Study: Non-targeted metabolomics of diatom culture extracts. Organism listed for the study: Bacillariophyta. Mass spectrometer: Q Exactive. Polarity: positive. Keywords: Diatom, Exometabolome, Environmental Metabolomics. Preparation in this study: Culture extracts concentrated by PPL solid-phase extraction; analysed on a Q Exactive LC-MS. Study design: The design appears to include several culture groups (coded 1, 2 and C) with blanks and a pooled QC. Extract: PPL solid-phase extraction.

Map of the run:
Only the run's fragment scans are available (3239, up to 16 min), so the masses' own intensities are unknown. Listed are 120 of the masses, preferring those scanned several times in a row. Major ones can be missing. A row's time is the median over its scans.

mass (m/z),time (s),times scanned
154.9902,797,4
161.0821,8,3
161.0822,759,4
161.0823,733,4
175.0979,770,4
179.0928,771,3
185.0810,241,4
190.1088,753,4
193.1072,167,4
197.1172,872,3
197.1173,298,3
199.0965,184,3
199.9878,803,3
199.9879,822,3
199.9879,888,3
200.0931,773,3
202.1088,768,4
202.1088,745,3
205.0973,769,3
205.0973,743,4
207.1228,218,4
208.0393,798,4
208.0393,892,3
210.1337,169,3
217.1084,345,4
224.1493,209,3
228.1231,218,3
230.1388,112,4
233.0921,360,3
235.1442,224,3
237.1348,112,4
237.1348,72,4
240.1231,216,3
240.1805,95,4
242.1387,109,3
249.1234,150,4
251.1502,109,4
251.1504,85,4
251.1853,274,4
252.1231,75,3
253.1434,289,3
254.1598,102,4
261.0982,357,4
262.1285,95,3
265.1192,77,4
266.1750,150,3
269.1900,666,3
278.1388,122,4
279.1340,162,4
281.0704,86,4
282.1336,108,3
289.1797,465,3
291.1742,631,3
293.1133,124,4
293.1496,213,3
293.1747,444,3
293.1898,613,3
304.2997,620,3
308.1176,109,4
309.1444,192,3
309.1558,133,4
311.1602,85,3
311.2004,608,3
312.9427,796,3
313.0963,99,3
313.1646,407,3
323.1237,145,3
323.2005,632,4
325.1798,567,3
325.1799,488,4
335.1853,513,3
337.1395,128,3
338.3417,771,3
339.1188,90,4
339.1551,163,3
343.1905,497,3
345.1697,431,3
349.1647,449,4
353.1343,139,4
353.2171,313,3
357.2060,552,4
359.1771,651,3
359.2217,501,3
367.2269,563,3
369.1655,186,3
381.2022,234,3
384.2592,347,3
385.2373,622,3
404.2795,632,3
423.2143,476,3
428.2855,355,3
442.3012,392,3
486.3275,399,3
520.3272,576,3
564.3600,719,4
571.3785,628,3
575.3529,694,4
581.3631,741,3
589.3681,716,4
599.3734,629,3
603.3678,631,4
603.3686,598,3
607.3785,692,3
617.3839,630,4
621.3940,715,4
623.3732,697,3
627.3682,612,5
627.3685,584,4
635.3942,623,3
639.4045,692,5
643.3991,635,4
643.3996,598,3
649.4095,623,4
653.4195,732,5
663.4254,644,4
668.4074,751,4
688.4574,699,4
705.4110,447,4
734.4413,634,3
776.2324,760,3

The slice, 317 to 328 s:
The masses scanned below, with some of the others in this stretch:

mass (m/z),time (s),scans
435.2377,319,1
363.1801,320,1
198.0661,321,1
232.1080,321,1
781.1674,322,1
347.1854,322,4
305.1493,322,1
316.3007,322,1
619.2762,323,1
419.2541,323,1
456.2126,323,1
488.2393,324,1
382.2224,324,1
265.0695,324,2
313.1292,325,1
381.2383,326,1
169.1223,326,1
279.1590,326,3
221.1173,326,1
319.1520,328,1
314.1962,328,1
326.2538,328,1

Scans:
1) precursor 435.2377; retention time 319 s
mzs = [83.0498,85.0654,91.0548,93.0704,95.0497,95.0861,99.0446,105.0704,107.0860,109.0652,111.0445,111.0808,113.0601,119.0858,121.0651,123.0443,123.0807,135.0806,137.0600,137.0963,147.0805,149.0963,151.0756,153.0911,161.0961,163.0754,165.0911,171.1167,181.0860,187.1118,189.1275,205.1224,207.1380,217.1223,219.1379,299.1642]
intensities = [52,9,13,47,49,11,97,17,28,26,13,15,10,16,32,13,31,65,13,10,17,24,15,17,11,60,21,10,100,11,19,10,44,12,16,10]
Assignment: Composition C24H35O7+; not identified further.
Peaks:
299.1642 C19H23O3+
219.1379 C14H19O2+
217.1223 C14H17O2+
207.1380 C13H19O2+
205.1224 C13H17O2+
189.1275 C13H17O+
187.1118 C13H15O+
181.0860 C10H13O3+
171.1167 C13H15+
165.0911 C10H13O2+
163.0754 C10H11O2+
161.0961 C11H13O+
153.0911 C9H13O2+
151.0756 C9H11O2+
147.0805 C10H11O+
137.0963 C9H13O+
137.0600 C8H9O2+
123.0443 C7H7O2+
121.0651 C8H9O+
119.0858 C9H11+
113.0601 C6H9O2+
111.0808 C7H11O+
111.0445 C6H7O2+
109.0652 C7H9O+
107.0860 C8H11+
105.0704 C8H9+
99.0446 C5H7O2+
95.0861 C7H11+
95.0497 C6H7O+
93.0704 C7H9+
91.0548 C7H7+
85.0654 C5H9O+
83.0498 C5H7O+

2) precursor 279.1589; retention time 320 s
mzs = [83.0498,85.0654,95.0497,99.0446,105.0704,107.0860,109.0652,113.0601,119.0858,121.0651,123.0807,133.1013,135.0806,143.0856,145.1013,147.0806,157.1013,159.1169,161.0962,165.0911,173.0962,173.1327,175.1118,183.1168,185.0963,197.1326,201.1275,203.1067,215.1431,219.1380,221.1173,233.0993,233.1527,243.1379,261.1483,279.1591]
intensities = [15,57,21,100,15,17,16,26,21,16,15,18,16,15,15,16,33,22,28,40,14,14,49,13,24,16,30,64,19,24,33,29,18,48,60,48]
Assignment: Composition C16H23O4+; not identified further.
Peaks:
279.1591 precursor
261.1483 C16H21O3+ (H2O lost)
243.1379 C16H19O2+ (2 H2O lost)
233.1527 C15H21O2+ (CH2O2 lost)
221.1173 C13H17O3+ (C3H6O lost)
219.1380 C14H19O2+ (C2H4O2 lost)
215.1431 C15H19O+ (CH2O2 + H2O lost)
203.1067 C13H15O2+ (C3H8O2 lost)
201.1275 C14H17O+ (C2H6O3 lost)
197.1326 C15H17+
185.0963 C13H13O+
183.1168 C14H15+
175.1118 C12H15O+
173.1327 C13H17+
173.0962 C12H13O+
165.0911 C10H13O2+
161.0962 C11H13O+
159.1169 C12H15+
157.1013 C12H13+
147.0806 C10H11O+
143.0856 C11H11+
121.0651 C8H9O+
119.0858 C9H11+
113.0601 C6H9O2+
109.0652 C7H9O+
107.0860 C8H11+
105.0704 C8H9+
99.0446 C5H7O2+
95.0497 C6H7O+
85.0654 C5H9O+
83.0498 C5H7O+

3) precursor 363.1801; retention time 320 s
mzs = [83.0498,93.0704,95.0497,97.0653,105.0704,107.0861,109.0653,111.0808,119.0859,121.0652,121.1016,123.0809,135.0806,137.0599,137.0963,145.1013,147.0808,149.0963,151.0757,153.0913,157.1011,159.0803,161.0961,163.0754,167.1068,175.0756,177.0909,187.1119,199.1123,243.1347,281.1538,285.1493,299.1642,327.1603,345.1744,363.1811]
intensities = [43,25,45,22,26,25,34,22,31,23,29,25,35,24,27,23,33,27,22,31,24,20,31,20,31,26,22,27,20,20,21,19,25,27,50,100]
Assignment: Likely formula C20H26O6 ([M+H]+, ion C20H27O6+).
Peaks:
363.1811 precursor
299.1642 C19H23O3+ (CH2O2 + H2O lost)
285.1493 C18H21O3+ (C2H6O3 lost)
281.1538 C19H21O2+
199.1123 C14H15O+
187.1119 C13H15O+
177.0909 C11H13O2+
175.0756 C11H11O2+
167.1068 C10H15O2+
163.0754 C10H11O2+
161.0961 C11H13O+
159.0803 C11H11O+
157.1011 C12H13+
153.0913 C9H13O2+
151.0757 C9H11O2+
147.0808 C10H11O+
137.0963 C9H13O+
137.0599 C8H9O2+
121.0652 C8H9O+
119.0859 C9H11+
111.0808 C7H11O+
109.0653 C7H9O+
107.0861 C8H11+
105.0704 C8H9+
97.0653 C6H9O+
95.0497 C6H7O+
93.0704 C7H9+
83.0498 C5H7O+

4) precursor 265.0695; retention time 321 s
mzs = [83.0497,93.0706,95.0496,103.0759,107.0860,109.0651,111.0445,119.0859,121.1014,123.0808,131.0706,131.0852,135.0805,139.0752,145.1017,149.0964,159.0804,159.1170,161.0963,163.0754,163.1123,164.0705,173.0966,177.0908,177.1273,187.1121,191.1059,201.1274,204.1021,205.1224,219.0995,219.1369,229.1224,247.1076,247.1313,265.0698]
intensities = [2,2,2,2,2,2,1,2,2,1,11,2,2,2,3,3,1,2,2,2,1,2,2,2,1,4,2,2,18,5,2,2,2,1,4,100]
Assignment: Ion formula probably C12H10N4NaO2+. Another ion of the same compound would help confirm this.

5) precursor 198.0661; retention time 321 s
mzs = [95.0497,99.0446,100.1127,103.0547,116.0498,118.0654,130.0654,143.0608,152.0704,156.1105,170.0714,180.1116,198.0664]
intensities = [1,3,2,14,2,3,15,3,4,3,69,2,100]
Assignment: Ion formula probably C11H8N3O+.
Peaks:
198.0664 precursor
170.0714 C10H8N3+ (CO lost)
130.0654 C9H8N+ (C2N2O lost)
103.0547 C8H7+ (C3HN3O lost)

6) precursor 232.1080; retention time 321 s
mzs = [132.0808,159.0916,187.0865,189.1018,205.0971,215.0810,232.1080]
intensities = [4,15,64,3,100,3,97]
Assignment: Likely formula C12H13N3O2 ([M+H]+, ion C12H14N3O2+).
Peaks:
232.1080 precursor
205.0971 C11H13N2O2+ (HCN lost)
187.0865 C11H11N2O+ (CH3NO lost)
159.0916 C10H11N2+ (C2H3NO2 lost)
Possible structures for C12H13N3O2 [M+H]+ (probability):
4,6,7-trimethyl-3-oxoquinoxaline-2-carboxamide, Cc1cc2nc(C(N)=O)c(=O)n(C)c2cc1C (0.43)
not listed (0.57)

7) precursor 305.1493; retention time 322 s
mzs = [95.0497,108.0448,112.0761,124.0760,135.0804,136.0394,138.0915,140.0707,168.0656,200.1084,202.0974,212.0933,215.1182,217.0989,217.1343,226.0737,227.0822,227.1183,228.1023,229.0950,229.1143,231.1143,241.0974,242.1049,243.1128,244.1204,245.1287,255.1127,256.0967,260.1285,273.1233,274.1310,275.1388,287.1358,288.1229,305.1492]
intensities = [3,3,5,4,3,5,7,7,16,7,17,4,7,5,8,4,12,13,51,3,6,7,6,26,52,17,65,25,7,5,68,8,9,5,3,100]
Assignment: Likely formula C16H20N2O4 ([M+H]+, ion C16H21N2O4+).
Peaks:
305.1492 precursor
288.1229 C16H18NO4+ (NH3 lost)
275.1388 C15H19N2O3+ (CH2O lost)
274.1310 C15H18N2O3+•
273.1233 C15H17N2O3+ (CH4O lost)
260.1285 C15H18NO3+ (CH3NO lost)
256.0967 C15H14NO3+
255.1127 C15H15N2O2+
245.1287 C14H17N2O2+ (C2H4O2 lost)
244.1204 C14H16N2O2+•
243.1128 C14H15N2O2+ (C2H6O2 lost)
242.1049 C14H14N2O2+•
241.0974 C14H13N2O2+
228.1023 C14H14NO2+ (C2H7NO2 lost)
227.1183 C14H15N2O+ (C2H6O3 lost)
227.0822 C13H11N2O2+
217.1343 C13H17N2O+ (C3H4O3 lost)
215.1182 C13H15N2O+ (C3H6O3 lost)
168.0656 C8H10NO3+
140.0707 C7H10NO2+
138.0915 C8H12NO+
136.0394 C7H6NO2+
124.0760 C7H10NO+
112.0761 C6H10NO+
108.0448 C6H6NO+
95.0497 C6H7O+

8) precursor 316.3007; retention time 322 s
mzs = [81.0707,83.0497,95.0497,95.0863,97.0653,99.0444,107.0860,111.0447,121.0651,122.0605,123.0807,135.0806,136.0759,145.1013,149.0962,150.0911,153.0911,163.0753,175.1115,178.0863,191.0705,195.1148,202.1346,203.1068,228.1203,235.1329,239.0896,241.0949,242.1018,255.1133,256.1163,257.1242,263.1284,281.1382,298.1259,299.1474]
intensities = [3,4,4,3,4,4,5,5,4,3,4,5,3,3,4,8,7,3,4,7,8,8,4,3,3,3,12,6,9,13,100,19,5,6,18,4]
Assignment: Unknown.

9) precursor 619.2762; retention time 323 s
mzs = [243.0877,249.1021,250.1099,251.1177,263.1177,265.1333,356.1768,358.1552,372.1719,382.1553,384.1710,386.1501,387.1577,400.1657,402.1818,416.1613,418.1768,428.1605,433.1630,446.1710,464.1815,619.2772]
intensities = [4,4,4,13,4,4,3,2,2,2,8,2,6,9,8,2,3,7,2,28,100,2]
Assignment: Formula candidates: C33H39N4O8+ 0.09.

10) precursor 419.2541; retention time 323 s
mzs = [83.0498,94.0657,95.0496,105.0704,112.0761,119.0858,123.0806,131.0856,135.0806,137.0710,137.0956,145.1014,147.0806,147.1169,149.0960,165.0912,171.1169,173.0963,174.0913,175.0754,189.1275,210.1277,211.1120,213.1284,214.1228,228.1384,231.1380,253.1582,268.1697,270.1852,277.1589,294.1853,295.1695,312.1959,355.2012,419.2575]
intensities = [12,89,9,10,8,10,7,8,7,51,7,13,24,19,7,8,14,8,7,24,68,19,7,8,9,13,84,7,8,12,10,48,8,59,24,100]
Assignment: By mass alone: 171.1169 C13H15+, 165.0912 C10H13O2+, 147.1169 C11H15+, 137.0956 C9H13O+, 137.0710 C7H9N2O+, 131.0856 C10H11+, 119.0858 C9H11+, 112.0761 C6H10NO+, 105.0704 C8H9+.

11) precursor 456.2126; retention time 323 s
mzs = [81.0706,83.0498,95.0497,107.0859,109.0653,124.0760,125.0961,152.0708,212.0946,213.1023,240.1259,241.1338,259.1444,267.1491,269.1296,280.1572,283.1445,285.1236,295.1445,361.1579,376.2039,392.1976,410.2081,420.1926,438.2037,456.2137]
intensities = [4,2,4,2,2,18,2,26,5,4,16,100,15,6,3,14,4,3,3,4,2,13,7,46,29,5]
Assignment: Ion formula probably C24H30N3O6+.
Peaks:
456.2137 precursor
438.2037 C24H28N3O5+ (H2O lost)
420.1926 C24H26N3O4+ (2 H2O lost)
410.2081 C23H28N3O4+ (CH2O2 lost)
392.1976 C23H26N3O3+ (CH2O2 + H2O lost)
280.1572 C18H20N2O+•
267.1491 C17H19N2O+
259.1444 C15H19N2O2+
241.1338 C15H17N2O+
240.1259 C15H16N2O+•
213.1023 C13H13N2O+
152.0708 C8H10NO2+
124.0760 C7H10NO+

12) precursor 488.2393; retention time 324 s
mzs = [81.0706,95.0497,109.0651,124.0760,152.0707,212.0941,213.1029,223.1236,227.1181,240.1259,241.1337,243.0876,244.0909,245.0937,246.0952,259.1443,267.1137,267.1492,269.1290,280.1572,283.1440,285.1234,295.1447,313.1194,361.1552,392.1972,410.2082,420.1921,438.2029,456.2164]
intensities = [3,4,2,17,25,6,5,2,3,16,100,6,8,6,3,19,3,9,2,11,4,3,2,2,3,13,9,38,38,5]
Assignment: Likely formula C25H33N3O7 ([M+H]+, ion C25H34N3O7+).
Peaks:
438.2029 C24H28N3O5+
420.1921 C24H26N3O4+
410.2082 C23H28N3O4+ (C2H6O3 lost)
392.1972 C23H26N3O3+
280.1572 C18H20N2O+•
267.1492 C17H19N2O+
259.1443 C15H19N2O2+
241.1337 C15H17N2O+
240.1259 C15H16N2O+•
213.1029 C13H13N2O+
152.0707 C8H10NO2+
124.0760 C7H10NO+

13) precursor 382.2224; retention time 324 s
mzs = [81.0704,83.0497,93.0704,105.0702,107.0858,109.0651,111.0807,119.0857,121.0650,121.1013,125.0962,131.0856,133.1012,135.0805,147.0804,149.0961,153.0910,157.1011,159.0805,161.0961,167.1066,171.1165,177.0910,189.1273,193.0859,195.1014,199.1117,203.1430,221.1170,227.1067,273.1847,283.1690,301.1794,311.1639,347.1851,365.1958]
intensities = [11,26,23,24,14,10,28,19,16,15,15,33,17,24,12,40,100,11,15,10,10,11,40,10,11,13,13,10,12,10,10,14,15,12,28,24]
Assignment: Likely formula C20H28O6 ([M+NH4]+, ion C20H32NO6+).
Peaks:
365.1958 C20H29O6+ (NH3 lost)
347.1851 C20H27O5+ (H2O + NH3 lost)
311.1639 C20H23O3+
301.1794 C19H25O3+
283.1690 C19H23O2+
273.1847 C18H25O2+
221.1170 C13H17O3+
203.1430 C14H19O+
199.1117 C14H15O+
195.1014 C11H15O3+
193.0859 C11H13O3+
189.1273 C13H17O+
177.0910 C11H13O2+
171.1165 C13H15+
167.1066 C10H15O2+
161.0961 C11H13O+
159.0805 C11H11O+
157.1011 C12H13+
153.0910 C9H13O2+
147.0804 C10H11O+
131.0856 C10H11+
125.0962 C8H13O+
121.0650 C8H9O+
119.0857 C9H11+
111.0807 C7H11O+
109.0651 C7H9O+
107.0858 C8H11+
105.0702 C8H9+
93.0704 C7H9+
83.0497 C5H7O+
81.0704 C6H9+

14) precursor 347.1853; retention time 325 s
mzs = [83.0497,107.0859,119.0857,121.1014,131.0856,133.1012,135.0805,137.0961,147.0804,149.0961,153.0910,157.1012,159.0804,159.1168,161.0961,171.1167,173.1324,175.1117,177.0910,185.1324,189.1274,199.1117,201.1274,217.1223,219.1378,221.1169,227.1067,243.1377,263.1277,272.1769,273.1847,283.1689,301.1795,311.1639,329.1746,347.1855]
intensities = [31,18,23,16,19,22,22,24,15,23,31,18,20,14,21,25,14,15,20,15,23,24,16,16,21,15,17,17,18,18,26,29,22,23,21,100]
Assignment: Composition C20H27O5+; not identified further.
Peaks:
347.1855 precursor
329.1746 C20H25O4+ (H2O lost)
311.1639 C20H23O3+ (2 H2O lost)
301.1795 C19H25O3+ (CH2O2 lost)
283.1689 C19H23O2+ (CH2O2 + H2O lost)
273.1847 C18H25O2+ (C2H2O3 lost)
272.1769 C18H24O2+•
263.1277 C15H19O4+ (C5H8O lost)
243.1377 C16H19O2+
227.1067 C15H15O2+
221.1169 C13H17O3+
219.1378 C14H19O2+
217.1223 C14H17O2+
201.1274 C14H17O+
199.1117 C14H15O+
189.1274 C13H17O+
185.1324 C14H17+
177.0910 C11H13O2+
175.1117 C12H15O+
173.1324 C13H17+
171.1167 C13H15+
161.0961 C11H13O+
159.1168 C12H15+
159.0804 C11H11O+
157.1012 C12H13+
153.0910 C9H13O2+
147.0804 C10H11O+
137.0961 C9H13O+
131.0856 C10H11+
119.0857 C9H11+
107.0859 C8H11+
83.0497 C5H7O+

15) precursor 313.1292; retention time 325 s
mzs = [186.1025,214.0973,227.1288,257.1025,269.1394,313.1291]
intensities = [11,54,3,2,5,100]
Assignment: Formula candidates: C16H17N4O3+ 0.82. The first would be C16H16N4O3 as [M+H]+. If C16H17N4O3+: fragment formulas: 269.1394 C15H17N4O+, 227.1288 C13H15N4+, 214.0973 C12H12N3O+, 186.1025 C11H12N3+.

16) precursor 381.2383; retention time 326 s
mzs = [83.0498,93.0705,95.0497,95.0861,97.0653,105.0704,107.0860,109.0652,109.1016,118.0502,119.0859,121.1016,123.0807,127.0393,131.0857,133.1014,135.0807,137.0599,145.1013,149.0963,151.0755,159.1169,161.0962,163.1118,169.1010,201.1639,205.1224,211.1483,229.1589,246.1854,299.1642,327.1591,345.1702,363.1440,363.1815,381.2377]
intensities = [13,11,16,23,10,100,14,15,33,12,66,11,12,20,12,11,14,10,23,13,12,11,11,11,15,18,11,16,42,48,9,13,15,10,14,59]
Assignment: Formula candidates: C20H33N2O5+ 0.58. The first would be C20H32N2O5 as [M+H]+. If C20H33N2O5+: assigned ions: 299.1642 C19H23O3+, 246.1854 C16H24NO+, 229.1589 C16H21O+, 205.1224 C13H17O2+, 201.1639 C15H21+, 169.1010 C13H13+, 163.1118 C11H15O+, 161.0962 C11H13O+, 159.1169 C12H15+, 151.0755 C9H11O2+, 137.0599 C8H9O2+, 131.0857 C10H11+, 127.0393 C6H7O3+, 119.0859 C9H11+, 118.0502 C4H8NO3+, 109.1016 C8H13+, 109.0652 C7H9O+, 107.0860 C8H11+, 105.0704 C8H9+, 97.0653 C6H9O+, 95.0861 C7H11+, 95.0497 C6H7O+, 93.0705 C7H9+, 83.0498 C5H7O+.

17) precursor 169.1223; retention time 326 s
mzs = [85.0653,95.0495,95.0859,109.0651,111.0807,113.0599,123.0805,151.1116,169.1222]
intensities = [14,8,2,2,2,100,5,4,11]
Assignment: Composition C10H17O2+; not identified further.
Peaks:
169.1222 precursor
151.1116 C10H15O+ (H2O lost)
113.0599 C6H9O2+ (C4H8 lost)
95.0495 C6H7O+ (C4H10O lost)
85.0653 C5H9O+ (C5H8O lost)

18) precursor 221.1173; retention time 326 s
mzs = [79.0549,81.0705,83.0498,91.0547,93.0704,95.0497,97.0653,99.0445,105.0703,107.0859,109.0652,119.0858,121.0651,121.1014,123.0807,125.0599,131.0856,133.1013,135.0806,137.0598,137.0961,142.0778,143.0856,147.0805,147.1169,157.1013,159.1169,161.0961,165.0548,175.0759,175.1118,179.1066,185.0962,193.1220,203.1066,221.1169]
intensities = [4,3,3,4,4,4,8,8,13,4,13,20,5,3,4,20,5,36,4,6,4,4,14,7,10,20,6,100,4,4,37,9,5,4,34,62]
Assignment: Composition C13H17O3+; not identified further.
Peaks:
221.1169 precursor
203.1066 C13H15O2+ (H2O lost)
193.1220 C12H17O2+ (CO lost)
185.0962 C13H13O+ (2 H2O lost)
179.1066 C11H15O2+ (C2H2O lost)
175.1118 C12H15O+ (CH2O2 lost)
161.0961 C11H13O+ (C2H4O2 lost)
159.1169 C12H15+ (CH2O3 lost)
157.1013 C12H13+ (CH2O2 + H2O lost)
147.1169 C11H15+ (C2H2O3 lost)
147.0805 C10H11O+ (C3H6O2 lost)
143.0856 C11H11+ (C2H6O3 lost)
137.0961 C9H13O+ (C4H4O2 lost)
137.0598 C8H9O2+ (C5H8O lost)
131.0856 C10H11+ (C3H6O3 lost)
125.0599 C7H9O2+ (C6H8O lost)
121.0651 C8H9O+
119.0858 C9H11+
109.0652 C7H9O+
105.0703 C8H9+
99.0445 C5H7O2+
97.0653 C6H9O+
95.0497 C6H7O+
91.0547 C7H7+

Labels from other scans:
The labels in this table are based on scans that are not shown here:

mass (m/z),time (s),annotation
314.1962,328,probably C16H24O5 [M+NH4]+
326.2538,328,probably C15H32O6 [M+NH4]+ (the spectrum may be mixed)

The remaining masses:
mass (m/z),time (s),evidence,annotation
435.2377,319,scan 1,C24H35O7+
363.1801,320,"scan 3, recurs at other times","probably C20H26O6 [M+H]+ (perhaps background, or a peak's tail)"
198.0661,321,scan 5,tentatively C11H8N3O+
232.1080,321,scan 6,probably C12H13N3O2 [M+H]+
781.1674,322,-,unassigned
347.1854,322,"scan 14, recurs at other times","C20H27O5+ (perhaps background, or a peak's tail)"
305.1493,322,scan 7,probably C16H20N2O4 [M+H]+
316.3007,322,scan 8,unassigned
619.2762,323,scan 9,unassigned
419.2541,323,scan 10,unassigned
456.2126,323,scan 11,tentatively C24H30N3O6+
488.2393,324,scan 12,probably C25H33N3O7 [M+H]+
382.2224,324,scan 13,probably C20H28O6 [M+NH4]+
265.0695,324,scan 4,tentatively C12H10N4NaO2+
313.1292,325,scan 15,unassigned
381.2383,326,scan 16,unassigned
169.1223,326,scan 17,C10H17O2+
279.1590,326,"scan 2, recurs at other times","C16H23O4+ (perhaps background, or a peak's tail)"
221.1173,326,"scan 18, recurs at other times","C13H17O3+ (perhaps background, or a peak's tail)"
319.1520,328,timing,probably [M+Na]+ of the molecule that gives 314.1962 (C16H24O5)

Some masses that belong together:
- At 328 s, 2 masses probably come from one molecule, C16H24O5: 314.1962 [M+NH4]+ and 319.1520 [M+Na]+.